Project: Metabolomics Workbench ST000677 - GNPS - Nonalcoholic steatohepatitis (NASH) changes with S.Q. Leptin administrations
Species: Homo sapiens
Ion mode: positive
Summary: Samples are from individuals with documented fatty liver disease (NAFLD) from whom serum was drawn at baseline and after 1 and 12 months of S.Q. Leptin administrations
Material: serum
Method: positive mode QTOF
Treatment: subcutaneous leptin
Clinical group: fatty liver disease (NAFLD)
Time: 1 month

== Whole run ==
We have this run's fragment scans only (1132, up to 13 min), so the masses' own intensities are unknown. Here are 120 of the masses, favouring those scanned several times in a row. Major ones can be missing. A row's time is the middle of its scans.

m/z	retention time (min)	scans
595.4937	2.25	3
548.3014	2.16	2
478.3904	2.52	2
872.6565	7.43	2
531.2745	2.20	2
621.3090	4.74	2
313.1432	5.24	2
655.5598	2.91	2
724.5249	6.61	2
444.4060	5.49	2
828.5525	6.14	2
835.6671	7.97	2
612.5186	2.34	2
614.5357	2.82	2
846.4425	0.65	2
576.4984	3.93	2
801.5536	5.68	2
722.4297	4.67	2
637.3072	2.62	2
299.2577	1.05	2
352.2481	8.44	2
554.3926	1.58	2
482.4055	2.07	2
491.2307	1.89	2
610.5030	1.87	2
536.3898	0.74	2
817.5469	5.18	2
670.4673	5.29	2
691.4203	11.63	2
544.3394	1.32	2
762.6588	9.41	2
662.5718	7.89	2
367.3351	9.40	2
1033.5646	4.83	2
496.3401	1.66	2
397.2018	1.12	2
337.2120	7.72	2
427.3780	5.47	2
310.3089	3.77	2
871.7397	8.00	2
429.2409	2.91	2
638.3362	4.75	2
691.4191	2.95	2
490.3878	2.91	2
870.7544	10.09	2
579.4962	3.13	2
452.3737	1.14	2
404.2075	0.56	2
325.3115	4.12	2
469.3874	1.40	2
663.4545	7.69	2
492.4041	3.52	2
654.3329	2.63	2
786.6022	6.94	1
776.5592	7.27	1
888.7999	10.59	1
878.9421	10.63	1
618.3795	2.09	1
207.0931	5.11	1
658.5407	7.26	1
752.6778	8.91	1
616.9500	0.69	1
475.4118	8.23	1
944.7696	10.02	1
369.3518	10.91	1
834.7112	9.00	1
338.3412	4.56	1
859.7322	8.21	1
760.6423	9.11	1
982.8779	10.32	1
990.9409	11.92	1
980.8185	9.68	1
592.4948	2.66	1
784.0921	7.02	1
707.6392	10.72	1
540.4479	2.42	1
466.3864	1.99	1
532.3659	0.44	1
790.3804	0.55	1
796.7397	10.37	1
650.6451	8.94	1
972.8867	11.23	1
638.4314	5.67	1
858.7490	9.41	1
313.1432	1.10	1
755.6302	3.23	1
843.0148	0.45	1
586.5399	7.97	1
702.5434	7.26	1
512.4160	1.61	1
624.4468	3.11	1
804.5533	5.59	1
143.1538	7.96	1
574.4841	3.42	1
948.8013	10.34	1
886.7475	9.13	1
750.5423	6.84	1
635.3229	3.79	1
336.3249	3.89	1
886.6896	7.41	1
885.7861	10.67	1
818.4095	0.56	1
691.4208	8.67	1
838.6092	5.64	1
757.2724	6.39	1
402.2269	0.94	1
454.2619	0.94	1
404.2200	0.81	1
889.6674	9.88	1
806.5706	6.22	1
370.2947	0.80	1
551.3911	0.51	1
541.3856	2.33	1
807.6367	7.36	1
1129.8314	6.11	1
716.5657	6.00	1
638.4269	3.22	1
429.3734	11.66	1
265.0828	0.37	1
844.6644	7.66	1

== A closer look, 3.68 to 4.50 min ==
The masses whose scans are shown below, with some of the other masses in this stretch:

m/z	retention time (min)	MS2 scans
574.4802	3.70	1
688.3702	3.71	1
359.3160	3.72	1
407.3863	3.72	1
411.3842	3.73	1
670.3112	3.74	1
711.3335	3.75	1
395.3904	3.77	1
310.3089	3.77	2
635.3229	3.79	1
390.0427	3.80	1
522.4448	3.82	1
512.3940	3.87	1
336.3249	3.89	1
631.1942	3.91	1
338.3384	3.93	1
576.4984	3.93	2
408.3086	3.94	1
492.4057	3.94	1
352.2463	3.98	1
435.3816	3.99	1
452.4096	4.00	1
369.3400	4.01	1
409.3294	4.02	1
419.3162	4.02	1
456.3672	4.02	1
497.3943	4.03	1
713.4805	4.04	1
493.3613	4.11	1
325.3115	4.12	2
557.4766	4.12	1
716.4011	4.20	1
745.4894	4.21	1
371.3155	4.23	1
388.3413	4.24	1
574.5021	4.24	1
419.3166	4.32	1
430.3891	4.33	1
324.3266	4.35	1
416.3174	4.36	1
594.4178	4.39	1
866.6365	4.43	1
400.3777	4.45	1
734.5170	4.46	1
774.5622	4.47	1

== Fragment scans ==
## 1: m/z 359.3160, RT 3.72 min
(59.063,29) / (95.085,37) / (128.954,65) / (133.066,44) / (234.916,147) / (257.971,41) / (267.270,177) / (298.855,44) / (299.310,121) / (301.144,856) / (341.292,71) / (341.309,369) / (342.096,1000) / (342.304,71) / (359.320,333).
Composition C21H43O4+; not identified further. This scan alone may not settle the call.

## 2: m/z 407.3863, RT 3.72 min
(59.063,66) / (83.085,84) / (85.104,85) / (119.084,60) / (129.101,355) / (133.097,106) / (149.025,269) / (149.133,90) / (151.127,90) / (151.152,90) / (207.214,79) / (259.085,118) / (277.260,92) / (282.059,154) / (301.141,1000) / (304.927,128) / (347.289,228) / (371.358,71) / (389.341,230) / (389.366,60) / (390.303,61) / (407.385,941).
Small ions: 133.097 C5H13N2O2+, 83.085 C6H11+.

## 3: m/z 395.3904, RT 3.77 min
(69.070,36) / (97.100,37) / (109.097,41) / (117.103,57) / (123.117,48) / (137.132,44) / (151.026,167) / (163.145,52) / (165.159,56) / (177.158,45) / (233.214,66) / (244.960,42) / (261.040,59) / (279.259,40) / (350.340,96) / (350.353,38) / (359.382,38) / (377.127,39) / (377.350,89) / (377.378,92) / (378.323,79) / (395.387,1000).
Best ion formula, uncertain: C26H51O2+. This scan alone may not settle the call.

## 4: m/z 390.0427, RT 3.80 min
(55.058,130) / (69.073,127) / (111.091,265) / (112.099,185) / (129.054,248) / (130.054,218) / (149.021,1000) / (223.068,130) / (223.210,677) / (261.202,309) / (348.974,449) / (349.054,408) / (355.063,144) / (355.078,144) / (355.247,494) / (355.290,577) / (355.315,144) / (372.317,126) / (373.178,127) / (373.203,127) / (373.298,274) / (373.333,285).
Small ions: 111.091 C6H11N2+.

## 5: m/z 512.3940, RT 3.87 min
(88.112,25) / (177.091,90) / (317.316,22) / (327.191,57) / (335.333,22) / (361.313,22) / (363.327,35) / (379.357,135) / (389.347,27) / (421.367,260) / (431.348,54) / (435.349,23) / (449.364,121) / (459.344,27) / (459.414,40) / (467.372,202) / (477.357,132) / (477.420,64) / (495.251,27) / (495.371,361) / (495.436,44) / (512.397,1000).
C29H54NO6+; most likely C29H50O6 as [M+NH4]+. No structure assigned. This scan alone may not settle the call.
Peaks: m/z 512.397 C29H54NO6+ precursor | m/z 477.357 C29H49O5+ | m/z 467.372 C28H51O5+ | m/z 449.364 C28H49O4+ | m/z 435.349 C27H47O4+ | m/z 421.367 C27H49O3+ | m/z 379.357 C25H47O2+ | m/z 363.327 C24H43O2+ | m/z 177.091 C11H13O2+

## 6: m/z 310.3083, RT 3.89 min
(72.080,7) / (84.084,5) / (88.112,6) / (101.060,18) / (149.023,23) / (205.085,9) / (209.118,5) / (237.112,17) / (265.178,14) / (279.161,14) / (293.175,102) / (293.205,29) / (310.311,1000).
Small ions: 101.060 C5H9O2+, 88.112 C5H14N+, 72.080 C4H10N+.

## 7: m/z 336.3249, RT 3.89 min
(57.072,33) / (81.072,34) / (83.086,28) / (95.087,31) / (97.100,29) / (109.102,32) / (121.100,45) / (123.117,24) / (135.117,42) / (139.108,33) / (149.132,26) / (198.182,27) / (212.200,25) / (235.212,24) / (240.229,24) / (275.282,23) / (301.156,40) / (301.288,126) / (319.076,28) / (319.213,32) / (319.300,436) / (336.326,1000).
Best ion formula, uncertain: C22H42NO+.
Peaks: m/z 336.326 C22H42NO+ precursor | m/z 319.300 C22H39O+ | m/z 301.288 C22H37+ | m/z 212.200 C13H26NO+ | m/z 149.132 C11H17+ | m/z 135.117 C10H15+ | m/z 123.117 C9H15+ | m/z 109.102 C8H13+ | m/z 83.086 C6H11+

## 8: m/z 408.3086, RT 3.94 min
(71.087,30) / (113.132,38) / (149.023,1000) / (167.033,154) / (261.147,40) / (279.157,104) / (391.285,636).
C24H42NO4+; most likely C24H38O4 as [M+NH4]+. No structure assigned. Likely class: Benzene and substituted derivatives.
Peaks: m/z 391.285 C24H39O4+ | m/z 279.157 C16H23O4+ | m/z 167.033 C8H7O4+ | m/z 149.023 C8H5O3+

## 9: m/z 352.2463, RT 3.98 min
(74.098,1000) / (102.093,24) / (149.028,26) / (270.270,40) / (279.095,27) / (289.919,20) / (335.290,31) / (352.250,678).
Best ion formula, uncertain: C20H34NO4+. This scan alone may not settle the call.

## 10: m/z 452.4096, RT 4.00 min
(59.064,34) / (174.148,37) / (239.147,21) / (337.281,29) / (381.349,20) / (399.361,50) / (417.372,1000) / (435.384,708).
C28H54NO3+; most likely C28H50O3 as [M+NH4]+. No structure assigned.
Ranked candidates for C28H50O3 [M+NH4]+: 15-(5-nonylfuran-2-yl)pentadecanoic acid, CCCCCCCCCc1ccc(CCCCCCCCCCCCCCC(=O)O)o1, p=0.40 | other, p=0.60
Peaks: m/z 435.384 C28H51O3+ | m/z 417.372 C28H49O2+ | m/z 399.361 C28H47O+

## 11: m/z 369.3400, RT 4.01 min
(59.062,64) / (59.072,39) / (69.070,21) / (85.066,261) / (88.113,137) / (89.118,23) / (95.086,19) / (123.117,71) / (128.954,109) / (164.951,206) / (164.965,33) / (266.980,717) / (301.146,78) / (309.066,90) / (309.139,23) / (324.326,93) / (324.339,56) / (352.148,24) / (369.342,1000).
Small ions: 123.117 C9H15+, 88.113 C5H14N+.

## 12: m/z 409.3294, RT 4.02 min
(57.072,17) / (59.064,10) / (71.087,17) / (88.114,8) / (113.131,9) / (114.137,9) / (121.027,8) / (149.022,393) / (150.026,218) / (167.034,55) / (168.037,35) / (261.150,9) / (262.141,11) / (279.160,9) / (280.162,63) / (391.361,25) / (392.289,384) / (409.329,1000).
Best ion formula, uncertain: C23H46NaO4+. This ion alone may not settle the call.

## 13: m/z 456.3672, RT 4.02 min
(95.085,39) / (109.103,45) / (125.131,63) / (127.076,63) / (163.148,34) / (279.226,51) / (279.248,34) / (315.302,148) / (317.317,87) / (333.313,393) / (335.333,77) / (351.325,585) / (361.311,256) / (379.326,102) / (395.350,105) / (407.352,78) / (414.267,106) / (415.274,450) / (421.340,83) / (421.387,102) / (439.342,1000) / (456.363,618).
Losses from the precursor: NH3 to 439.342. Small ions: 127.076 C7H11O2+.

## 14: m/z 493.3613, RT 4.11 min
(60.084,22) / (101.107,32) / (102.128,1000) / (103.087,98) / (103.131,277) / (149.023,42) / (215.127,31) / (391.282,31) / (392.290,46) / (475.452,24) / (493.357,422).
Small ions: 103.087 C4H11N2O+, 102.128 C6H16N+. Formula candidates: C28H49N2O5+ 0.08.

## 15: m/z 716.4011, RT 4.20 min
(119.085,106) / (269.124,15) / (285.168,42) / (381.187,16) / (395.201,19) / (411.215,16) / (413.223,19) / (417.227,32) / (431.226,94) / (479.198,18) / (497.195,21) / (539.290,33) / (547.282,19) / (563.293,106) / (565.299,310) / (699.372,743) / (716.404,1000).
Losses from the precursor: NH3 to 699.372. Small ions: 119.085 C9H11+.

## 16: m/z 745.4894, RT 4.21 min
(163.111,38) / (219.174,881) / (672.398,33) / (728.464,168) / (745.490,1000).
Tentatively CC(C)(C)c1cc(Cn2c(=O)n(Cc3cc(C(C)(C)C)c(O)c(C(C)(C)C)c3)c(=O)n(Cc3cc(C(C)(C)C)c(O)c(C(C)(C)C)c3)c2=O)ccc1O (C44H61N3O6, [M+NH4]+). Likely class: Benzene and substituted derivatives.
Ranked candidates for C44H61N3O6 [M+NH4]+: CC(C)(C)c1cc(Cn2c(=O)n(Cc3cc(C(C)(C)C)c(O)c(C(C)(C)C)c3)c(=O)n(Cc3cc(C(C)(C)C)c(O)c(C(C)(C)C)c3)c2=O)ccc1O, p=0.67 | other, p=0.33
Peaks: m/z 745.490 C44H65N4O6+ precursor | m/z 728.464 C44H62N3O6+ | m/z 219.174 C15H23O+ | m/z 163.111 C11H15O+

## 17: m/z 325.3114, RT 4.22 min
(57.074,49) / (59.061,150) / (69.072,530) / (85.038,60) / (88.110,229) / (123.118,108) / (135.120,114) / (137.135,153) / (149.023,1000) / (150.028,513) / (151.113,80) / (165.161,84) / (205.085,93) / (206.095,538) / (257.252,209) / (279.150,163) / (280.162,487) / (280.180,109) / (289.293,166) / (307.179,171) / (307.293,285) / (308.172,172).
Small ions: 123.118 C9H15+, 59.061 C2H7N2+.

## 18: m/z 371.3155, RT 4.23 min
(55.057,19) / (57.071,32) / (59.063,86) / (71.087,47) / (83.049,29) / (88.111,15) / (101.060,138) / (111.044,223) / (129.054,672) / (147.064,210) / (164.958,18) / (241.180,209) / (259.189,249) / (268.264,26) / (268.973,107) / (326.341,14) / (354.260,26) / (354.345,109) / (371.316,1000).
C22H43O4+; most likely C22H42O4 as [M+H]+. No structure assigned. Likely class: Fatty Acyls. This scan alone may not settle the call.
Peaks: m/z 371.316 C22H43O4+ precursor | m/z 259.189 C14H27O4+ | m/z 241.180 C14H25O3+ | m/z 129.054 C6H9O3+ | m/z 111.044 C6H7O2+ | m/z 101.060 C5H9O2+ | m/z 83.049 C5H7O+ | m/z 57.071 C4H9+

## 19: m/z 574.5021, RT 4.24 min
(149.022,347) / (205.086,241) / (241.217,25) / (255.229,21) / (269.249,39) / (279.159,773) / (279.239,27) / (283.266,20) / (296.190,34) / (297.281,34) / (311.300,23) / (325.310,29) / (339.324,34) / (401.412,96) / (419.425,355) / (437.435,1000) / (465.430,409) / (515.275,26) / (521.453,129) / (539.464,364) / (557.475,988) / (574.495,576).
Losses from the precursor: NH3 to 557.475, H2O + NH3 to 539.464. Formula candidates: C33H68NO6+ 0.87. If right, neutral C33H64O6, [M+NH4]+. Assuming C33H68NO6+: fragment formulas: 557.475 C33H65O6+, 539.464 C33H63O5+, 521.453 C33H61O4+, 465.430 C30H57O3+, 437.435 C29H57O2+.

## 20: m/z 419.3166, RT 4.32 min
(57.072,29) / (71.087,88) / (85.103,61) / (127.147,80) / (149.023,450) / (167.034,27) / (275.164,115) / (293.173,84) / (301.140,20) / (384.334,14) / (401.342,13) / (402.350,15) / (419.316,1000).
Likely Diisononyl phthalate, CC(C)CCCCCCOC(=O)c1ccccc1C(=O)OCCCCCCC(C)C or a close isomer (C26H42O4, [M+H]+). Likely class: Benzene and substituted derivatives.
Peaks: m/z 419.316 C26H43O4+ precursor | m/z 293.173 C17H25O4+ | m/z 275.164 C17H23O3+ | m/z 167.034 C8H7O4+ | m/z 149.023 C8H5O3+ | m/z 127.147 C9H19+

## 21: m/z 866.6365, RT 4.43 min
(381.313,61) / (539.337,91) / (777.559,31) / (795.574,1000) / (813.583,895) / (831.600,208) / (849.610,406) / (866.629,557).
Losses from the precursor: NH3 to 849.610, H2O + NH3 to 831.600.

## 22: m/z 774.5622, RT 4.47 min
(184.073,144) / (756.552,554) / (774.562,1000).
Probably PC 34:2;O, C42H80NO9P, as [M+H]+.
Peaks: m/z 774.562 C42H81NO9P+ precursor | m/z 756.552 C42H79NO8P+ | m/z 184.073 C5H15NO4P+

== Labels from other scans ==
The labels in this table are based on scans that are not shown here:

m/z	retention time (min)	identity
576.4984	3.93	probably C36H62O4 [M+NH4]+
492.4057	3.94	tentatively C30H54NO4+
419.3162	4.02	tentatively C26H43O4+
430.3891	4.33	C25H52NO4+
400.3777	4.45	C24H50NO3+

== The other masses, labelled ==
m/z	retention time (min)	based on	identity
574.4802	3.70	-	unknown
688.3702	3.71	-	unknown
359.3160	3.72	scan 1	probably C21H43O4+
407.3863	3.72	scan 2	unknown
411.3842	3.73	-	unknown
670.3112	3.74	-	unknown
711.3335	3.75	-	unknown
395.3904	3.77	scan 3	tentatively C26H51O2+
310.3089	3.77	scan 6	unknown
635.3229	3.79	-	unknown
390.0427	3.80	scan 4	unknown
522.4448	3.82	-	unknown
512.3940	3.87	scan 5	probably C29H50O6 [M+NH4]+
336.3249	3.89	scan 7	tentatively C22H42NO+
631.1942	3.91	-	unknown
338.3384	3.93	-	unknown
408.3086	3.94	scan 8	probably C24H38O4 [M+NH4]+
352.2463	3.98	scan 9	tentatively C20H34NO4+
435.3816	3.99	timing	probably [M+H]+ of the molecule that gives 452.4096 (C28H50O3)
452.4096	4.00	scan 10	probably C28H50O3 [M+NH4]+
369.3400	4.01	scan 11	unknown
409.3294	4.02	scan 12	tentatively C23H46NaO4+
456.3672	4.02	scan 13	unknown
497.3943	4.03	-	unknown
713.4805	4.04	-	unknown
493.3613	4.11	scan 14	unknown
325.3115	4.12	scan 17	unknown
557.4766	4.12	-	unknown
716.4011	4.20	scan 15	unknown
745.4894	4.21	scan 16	tentatively CC(C)(C)c1cc(Cn2c(=O)n(Cc3cc(C(C)(C)C)c(O)c(C(C)(C)C)c3)c(=O)n(Cc3cc(C(C)(C)C)c(O)c(C(C)(C)C)c3)c2=O)ccc1O, C44H61N3O6 [M+NH4]+, usually a lab contaminant
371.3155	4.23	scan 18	probably C22H42O4 [M+H]+
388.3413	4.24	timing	probably [M+NH4]+ of the molecule that gives 371.3155 (C22H42O4)
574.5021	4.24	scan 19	unknown
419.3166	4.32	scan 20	likely Diisononyl phthalate or an isomer, C26H42O4 [M+H]+, usually a lab contaminant
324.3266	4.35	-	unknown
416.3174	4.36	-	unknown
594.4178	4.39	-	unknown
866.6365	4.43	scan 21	unknown
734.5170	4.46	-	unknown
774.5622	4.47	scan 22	likely PC 34:2;O, C42H80NO9P [M+H]+

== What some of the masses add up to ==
- At 4.00 min, 2 masses probably come from one molecule, C28H50O3: 452.4096 [M+NH4]+ and 435.3816 [M+H]+.
- At 4.23 min, 2 masses probably come from one molecule, C22H42O4: 371.3155 [M+H]+ and 388.3413 [M+NH4]+.